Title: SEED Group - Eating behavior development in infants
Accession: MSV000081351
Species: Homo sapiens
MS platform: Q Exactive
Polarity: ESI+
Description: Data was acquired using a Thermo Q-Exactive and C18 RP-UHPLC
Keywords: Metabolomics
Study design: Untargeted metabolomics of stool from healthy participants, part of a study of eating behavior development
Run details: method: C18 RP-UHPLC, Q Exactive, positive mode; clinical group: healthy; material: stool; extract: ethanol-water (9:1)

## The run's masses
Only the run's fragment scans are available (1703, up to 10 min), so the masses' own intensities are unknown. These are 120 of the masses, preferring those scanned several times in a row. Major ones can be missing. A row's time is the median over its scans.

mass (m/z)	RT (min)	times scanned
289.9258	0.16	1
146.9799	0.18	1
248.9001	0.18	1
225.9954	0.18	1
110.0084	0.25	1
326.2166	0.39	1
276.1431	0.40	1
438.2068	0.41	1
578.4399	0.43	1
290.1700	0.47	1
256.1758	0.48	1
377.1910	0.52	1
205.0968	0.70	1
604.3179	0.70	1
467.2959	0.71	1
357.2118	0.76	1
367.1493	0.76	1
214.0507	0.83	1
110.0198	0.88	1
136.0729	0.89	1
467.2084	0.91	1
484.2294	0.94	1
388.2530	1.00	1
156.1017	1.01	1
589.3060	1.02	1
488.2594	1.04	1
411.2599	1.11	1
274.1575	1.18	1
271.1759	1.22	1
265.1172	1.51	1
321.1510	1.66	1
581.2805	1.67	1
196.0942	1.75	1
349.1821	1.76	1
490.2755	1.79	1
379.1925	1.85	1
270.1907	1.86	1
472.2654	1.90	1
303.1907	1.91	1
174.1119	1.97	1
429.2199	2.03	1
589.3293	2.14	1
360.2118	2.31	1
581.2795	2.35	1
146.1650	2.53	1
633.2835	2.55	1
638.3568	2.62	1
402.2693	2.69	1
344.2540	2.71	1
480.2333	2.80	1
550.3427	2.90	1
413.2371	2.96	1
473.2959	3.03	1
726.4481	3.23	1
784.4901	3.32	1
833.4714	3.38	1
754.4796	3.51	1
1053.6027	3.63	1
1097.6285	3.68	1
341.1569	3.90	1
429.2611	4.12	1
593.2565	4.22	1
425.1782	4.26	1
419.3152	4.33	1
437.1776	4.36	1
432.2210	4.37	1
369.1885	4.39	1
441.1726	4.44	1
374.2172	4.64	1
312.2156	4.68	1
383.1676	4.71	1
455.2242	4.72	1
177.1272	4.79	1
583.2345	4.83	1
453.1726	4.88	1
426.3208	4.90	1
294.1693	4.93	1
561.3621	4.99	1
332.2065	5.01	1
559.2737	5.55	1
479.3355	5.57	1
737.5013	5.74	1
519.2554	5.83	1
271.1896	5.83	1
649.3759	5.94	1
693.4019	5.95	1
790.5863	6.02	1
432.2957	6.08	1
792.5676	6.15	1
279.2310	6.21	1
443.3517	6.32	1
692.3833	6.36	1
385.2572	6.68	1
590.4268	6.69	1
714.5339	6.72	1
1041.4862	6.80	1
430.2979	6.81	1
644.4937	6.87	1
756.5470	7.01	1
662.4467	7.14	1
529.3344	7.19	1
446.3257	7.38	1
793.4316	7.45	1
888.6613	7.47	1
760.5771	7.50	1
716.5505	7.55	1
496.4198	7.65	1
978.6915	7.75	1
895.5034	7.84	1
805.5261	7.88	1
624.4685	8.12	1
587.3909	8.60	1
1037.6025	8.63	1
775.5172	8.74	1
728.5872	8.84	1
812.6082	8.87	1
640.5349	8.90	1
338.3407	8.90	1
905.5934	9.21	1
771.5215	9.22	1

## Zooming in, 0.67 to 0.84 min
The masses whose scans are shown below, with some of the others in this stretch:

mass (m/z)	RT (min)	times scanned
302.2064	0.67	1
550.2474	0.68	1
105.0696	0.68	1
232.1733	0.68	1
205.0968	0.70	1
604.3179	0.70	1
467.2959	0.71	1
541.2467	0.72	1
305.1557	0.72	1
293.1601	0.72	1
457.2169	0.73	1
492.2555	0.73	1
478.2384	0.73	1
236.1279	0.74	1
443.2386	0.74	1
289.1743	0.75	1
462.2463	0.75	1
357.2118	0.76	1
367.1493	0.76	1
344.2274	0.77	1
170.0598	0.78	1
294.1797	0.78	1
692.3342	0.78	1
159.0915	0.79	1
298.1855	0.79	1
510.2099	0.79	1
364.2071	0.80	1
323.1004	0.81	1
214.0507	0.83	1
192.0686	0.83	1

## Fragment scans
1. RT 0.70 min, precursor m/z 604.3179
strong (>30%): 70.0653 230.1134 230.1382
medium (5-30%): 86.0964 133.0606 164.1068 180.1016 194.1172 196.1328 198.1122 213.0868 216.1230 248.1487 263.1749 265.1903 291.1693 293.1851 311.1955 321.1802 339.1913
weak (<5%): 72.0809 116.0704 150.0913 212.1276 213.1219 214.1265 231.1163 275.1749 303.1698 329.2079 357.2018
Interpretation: Assigned product ions: 230.1134 C9H16N3O4+, 70.0653 C4H8N+. Likely formula C26H45N5O11 ([M+H]+, ion C26H46N5O11+).

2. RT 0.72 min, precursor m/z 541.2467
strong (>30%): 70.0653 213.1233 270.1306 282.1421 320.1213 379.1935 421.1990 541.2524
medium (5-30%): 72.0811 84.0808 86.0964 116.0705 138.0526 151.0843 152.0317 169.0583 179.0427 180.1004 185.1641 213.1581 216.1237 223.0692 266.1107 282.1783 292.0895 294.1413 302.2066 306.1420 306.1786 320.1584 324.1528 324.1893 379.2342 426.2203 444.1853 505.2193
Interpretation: Precursor loses C6H10O5 to 379.1935. Low-mass fragments fit 116.0705 C5H10NO2+, 86.0964 C5H12N+, 84.0808 C5H10N+, 72.0811 C4H10N+, 70.0653 C4H8N+. Possible markers: 86.0964 (leucine or isoleucine immonium), 70.0653 (proline immonium).

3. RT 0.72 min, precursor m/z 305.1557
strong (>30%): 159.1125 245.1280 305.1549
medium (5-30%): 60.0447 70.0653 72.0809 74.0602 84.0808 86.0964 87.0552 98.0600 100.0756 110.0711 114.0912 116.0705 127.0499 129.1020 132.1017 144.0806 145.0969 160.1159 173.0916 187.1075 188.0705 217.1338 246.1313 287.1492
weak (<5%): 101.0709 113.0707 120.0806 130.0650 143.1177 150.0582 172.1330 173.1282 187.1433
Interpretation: Low-mass fragments fit 87.0552 C3H7N2O+, 86.0964 C5H12N+, 84.0808 C5H10N+, 72.0809 C4H10N+, 70.0653 C4H8N+. Possible markers: 86.0964 (leucine or isoleucine immonium).

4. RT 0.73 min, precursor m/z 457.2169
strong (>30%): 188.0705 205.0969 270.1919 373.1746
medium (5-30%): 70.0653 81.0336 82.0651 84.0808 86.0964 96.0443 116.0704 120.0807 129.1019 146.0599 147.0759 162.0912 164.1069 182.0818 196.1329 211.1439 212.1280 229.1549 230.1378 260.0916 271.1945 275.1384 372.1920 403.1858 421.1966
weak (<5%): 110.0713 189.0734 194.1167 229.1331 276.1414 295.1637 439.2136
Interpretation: Likely formula C21H32N2O9 ([M+H]+, ion C21H33N2O9+). This scan alone may not settle the call.

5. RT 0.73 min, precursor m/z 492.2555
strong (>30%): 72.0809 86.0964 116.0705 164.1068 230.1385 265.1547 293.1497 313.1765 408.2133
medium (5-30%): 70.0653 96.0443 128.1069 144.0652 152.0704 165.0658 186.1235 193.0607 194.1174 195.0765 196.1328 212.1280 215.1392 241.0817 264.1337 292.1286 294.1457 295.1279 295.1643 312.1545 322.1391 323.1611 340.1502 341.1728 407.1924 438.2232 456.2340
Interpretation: Fragment formulas: 265.1547 C14H21N2O3+, 230.1385 C11H20NO4+, 116.0705 C5H10NO2+, 72.0809 C4H10N+. Likely formula C21H37N3O10 ([M+H]+, ion C21H38N3O10+). Likely class: Carboxylic acids and derivatives.
Ranked candidates for C21H37N3O10 [M+H]+:
  CC(C)CC(NCC(=O)C(O)C(O)C(O)CO)C(=O)NC(C(=O)N1CCCC1C(=O)O)C(C)O (in silico) 0.09
  CCC(C)C(NCC(=O)C(O)C(O)C(O)CO)C(=O)NC(C(=O)N1CCCC1C(=O)O)C(C)O (in silico) 0.05
  not listed 0.86

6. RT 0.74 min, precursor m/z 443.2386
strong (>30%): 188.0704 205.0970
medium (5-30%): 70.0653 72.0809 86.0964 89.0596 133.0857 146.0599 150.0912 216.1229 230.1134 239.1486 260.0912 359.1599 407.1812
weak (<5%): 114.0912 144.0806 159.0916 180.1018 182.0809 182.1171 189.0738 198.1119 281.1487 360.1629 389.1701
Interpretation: Candidate ion formulas, none certain: C21H35N2O8+, score 0.20. Low-mass fragments fit 89.0596 C4H9O2+, 86.0964 C5H12N+, 72.0809 C4H10N+, 70.0653 C4H8N+. Possible markers: 89.0596 (polyethylene glycol unit).

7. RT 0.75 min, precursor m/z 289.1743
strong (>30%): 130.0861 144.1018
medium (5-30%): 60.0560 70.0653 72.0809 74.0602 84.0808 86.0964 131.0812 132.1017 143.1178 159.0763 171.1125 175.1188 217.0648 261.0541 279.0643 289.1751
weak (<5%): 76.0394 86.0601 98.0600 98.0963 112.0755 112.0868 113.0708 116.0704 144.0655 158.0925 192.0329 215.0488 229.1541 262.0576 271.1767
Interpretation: Fragments: 144.1018 C7H14NO2+, 130.0861 C6H12NO2+, 84.0808 C5H10N+, 70.0653 C4H8N+. Likely formula C13H24N2O5 ([M+H]+, ion C13H25N2O5+).

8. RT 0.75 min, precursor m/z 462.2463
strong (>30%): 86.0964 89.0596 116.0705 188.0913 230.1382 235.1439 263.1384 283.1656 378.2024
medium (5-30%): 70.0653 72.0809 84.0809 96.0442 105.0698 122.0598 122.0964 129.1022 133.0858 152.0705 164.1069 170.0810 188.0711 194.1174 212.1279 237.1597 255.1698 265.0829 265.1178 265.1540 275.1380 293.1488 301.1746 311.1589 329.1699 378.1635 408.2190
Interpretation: Assigned product ions: 283.1656 C14H23N2O4+, 235.1439 C13H19N2O2+, 116.0705 C5H10NO2+. Likely formula C20H35N3O9 ([M+H]+, ion C20H36N3O9+).
Ranked candidates for C20H35N3O9 [M+H]+:
  CC(C)CC(NC(=O)C(C)NCC(=O)C(O)C(O)C(O)CO)C(=O)N1CCCC1C(=O)O (in silico) 0.07
  CCC(C)C(NC(=O)C(C)NCC(=O)C(O)C(O)C(O)CO)C(=O)N1CCCC1C(=O)O (in silico) 0.05
  not listed 0.88

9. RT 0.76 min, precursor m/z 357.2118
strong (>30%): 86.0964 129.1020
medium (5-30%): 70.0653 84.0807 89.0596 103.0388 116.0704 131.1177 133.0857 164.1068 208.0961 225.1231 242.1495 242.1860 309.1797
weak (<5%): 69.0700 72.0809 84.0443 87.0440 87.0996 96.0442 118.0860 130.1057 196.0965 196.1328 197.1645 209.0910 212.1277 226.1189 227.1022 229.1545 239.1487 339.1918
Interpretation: Assigned product ions: 129.1020 C6H13N2O+, 86.0964 C5H12N+. Tentatively Ile-Gln-Pro, CCC(C)C(N)C(=O)NC(CCC(N)=O)C(=O)N1CCCC1C(=O)O or a related isomer (C16H28N4O5, [M+H]+). Likely class: Carboxylic acids and derivatives.

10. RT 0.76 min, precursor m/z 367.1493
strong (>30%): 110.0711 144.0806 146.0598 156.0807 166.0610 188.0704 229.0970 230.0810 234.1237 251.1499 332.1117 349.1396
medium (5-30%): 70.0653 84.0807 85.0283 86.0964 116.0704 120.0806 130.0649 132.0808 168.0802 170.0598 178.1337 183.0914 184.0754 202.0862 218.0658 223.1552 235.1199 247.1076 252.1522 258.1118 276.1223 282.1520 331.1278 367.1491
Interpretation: Peaks explained: 229.0970 C13H13N2O2+, 188.0704 C11H10NO2+. [M+H]+ of C17H22N2O7; probably 1-beta-D-Glucopyranosyl-L-tryptophan, NC(Cc1cn(C2OC(CO)C(O)C(O)C2O)c2ccccc12)C(=O)O or a near isomer.
Ranked candidates for C17H22N2O7 [M+H]+:
  1-beta-D-Glucopyranosyl-L-tryptophan, NC(Cc1cn(C2OC(CO)C(O)C(O)C2O)c2ccccc12)C(=O)O 0.37
  Tryptophan 2-C-mannoside, NC(Cc1c(C2OC(CO)C(O)C(O)C2O)[nH]c2ccccc12)C(=O)O 0.05
  not listed 0.58

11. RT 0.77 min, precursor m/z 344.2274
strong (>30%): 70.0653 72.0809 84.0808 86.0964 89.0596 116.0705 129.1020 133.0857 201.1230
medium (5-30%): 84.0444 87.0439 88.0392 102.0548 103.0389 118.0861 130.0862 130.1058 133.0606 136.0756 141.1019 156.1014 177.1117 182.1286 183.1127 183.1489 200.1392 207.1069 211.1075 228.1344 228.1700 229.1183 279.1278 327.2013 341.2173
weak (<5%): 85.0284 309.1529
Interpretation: Best ion formula, uncertain: C14H34NO8+.

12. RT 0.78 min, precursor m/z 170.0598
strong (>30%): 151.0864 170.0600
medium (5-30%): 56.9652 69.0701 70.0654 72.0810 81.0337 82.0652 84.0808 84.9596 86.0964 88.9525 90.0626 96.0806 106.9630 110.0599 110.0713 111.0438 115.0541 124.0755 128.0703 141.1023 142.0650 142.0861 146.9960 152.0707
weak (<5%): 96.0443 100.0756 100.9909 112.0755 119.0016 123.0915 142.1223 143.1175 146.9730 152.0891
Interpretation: Best ion formula, uncertain: C11H8NO+. This scan alone may not settle the call.

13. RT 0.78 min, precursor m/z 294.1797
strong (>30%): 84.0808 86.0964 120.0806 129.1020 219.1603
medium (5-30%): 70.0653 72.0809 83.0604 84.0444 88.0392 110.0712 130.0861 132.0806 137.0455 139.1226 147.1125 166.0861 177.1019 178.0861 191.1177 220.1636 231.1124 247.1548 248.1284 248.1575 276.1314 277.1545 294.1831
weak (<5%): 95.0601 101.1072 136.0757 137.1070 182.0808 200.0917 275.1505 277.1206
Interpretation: Tentatively Lysylphenylalanine, NCCCCC(N)C(=O)NC(Cc1ccccc1)C(=O)O or a related isomer (C15H23N3O3, [M+H]+). Likely class: Carboxylic acids and derivatives.

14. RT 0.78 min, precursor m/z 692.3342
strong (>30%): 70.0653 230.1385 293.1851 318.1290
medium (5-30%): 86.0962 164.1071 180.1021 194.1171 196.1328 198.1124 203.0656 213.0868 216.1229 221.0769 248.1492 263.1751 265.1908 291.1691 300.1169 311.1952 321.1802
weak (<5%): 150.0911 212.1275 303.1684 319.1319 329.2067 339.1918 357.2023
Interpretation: Low-mass fragments fit 164.1071 C10H14NO+, 86.0962 C5H12N+, 70.0653 C4H8N+. Possible markers: 70.0653 (proline immonium).

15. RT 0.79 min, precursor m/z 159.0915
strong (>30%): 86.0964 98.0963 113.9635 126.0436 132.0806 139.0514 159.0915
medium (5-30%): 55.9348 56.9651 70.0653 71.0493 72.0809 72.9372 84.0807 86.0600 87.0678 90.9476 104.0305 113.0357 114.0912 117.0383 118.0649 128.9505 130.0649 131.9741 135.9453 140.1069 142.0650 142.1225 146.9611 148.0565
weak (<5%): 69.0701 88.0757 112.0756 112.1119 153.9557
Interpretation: Ion formula C10H11N2+; adduct and structure open. This scan alone may not settle the call. Some main peaks are unassigned, so the spectrum may be mixed.

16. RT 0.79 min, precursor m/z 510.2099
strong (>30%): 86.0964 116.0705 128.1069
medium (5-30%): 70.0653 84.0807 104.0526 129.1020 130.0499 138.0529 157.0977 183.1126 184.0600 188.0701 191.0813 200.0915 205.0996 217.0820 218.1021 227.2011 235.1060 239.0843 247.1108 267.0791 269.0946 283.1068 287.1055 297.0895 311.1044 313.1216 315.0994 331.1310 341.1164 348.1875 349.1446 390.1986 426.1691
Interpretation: Peaks explained: 128.1069 C7H14NO+, 116.0705 C5H10NO2+, 86.0964 C5H12N+. Likely formula C20H35N3O10S ([M+H]+, ion C20H36N3O10S+).
Ranked candidates for C20H35N3O10S [M+H]+:
  CSCCC(NC(=O)C(NCC(=O)C(O)C(O)C(O)CO)C(C)O)C(=O)N1CCCC1C(=O)O (in silico) 0.15
  not listed 0.85

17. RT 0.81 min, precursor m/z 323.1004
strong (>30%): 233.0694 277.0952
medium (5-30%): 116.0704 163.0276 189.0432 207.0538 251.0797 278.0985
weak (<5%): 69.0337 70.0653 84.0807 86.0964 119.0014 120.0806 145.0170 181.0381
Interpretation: Likely metal adduct ion.

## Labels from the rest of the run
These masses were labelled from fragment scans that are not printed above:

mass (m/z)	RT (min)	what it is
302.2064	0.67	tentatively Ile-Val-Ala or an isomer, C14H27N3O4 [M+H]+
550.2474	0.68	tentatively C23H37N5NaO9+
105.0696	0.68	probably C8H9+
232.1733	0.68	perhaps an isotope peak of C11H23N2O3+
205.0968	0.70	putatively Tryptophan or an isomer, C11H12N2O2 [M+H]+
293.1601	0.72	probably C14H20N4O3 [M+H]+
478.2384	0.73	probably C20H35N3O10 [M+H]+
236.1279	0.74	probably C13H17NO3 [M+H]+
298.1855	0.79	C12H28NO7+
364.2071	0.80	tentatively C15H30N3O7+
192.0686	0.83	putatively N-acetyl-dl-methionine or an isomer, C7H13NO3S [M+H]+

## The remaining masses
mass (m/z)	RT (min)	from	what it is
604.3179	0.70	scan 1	probably C26H45N5O11 [M+H]+
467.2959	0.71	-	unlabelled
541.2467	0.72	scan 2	unlabelled
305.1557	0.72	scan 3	unlabelled
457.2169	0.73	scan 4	probably C21H32N2O9 [M+H]+
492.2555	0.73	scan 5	probably C21H37N3O10 [M+H]+
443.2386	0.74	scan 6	unlabelled
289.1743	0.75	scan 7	probably C13H24N2O5 [M+H]+
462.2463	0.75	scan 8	probably C20H35N3O9 [M+H]+
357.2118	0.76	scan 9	tentatively Ile-Gln-Pro or an isomer, C16H28N4O5 [M+H]+
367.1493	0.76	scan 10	likely 1-beta-D-Glucopyranosyl-L-tryptophan or an isomer, C17H22N2O7 [M+H]+
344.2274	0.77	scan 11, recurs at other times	tentatively C14H34NO8+ (perhaps background, or a peak's tail)
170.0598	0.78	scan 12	tentatively C11H8NO+
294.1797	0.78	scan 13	tentatively Lysylphenylalanine or an isomer, C15H23N3O3 [M+H]+
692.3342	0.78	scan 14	unlabelled
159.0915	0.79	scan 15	probably C10H11N2+ (the spectrum may be mixed)
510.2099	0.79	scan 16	probably C20H35N3O10S [M+H]+
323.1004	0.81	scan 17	probably a metal adduct ion
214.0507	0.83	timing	probably [M+Na]+ of the molecule that gives 192.0686 (putatively N-acetyl-dl-methionine or an isomer)

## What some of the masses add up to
- At 0.83 min, 2 masses probably come from one molecule, putatively N-acetyl-dl-methionine or an isomer (C7H13NO3S): 192.0686 [M+H]+ and 214.0507 [M+Na]+.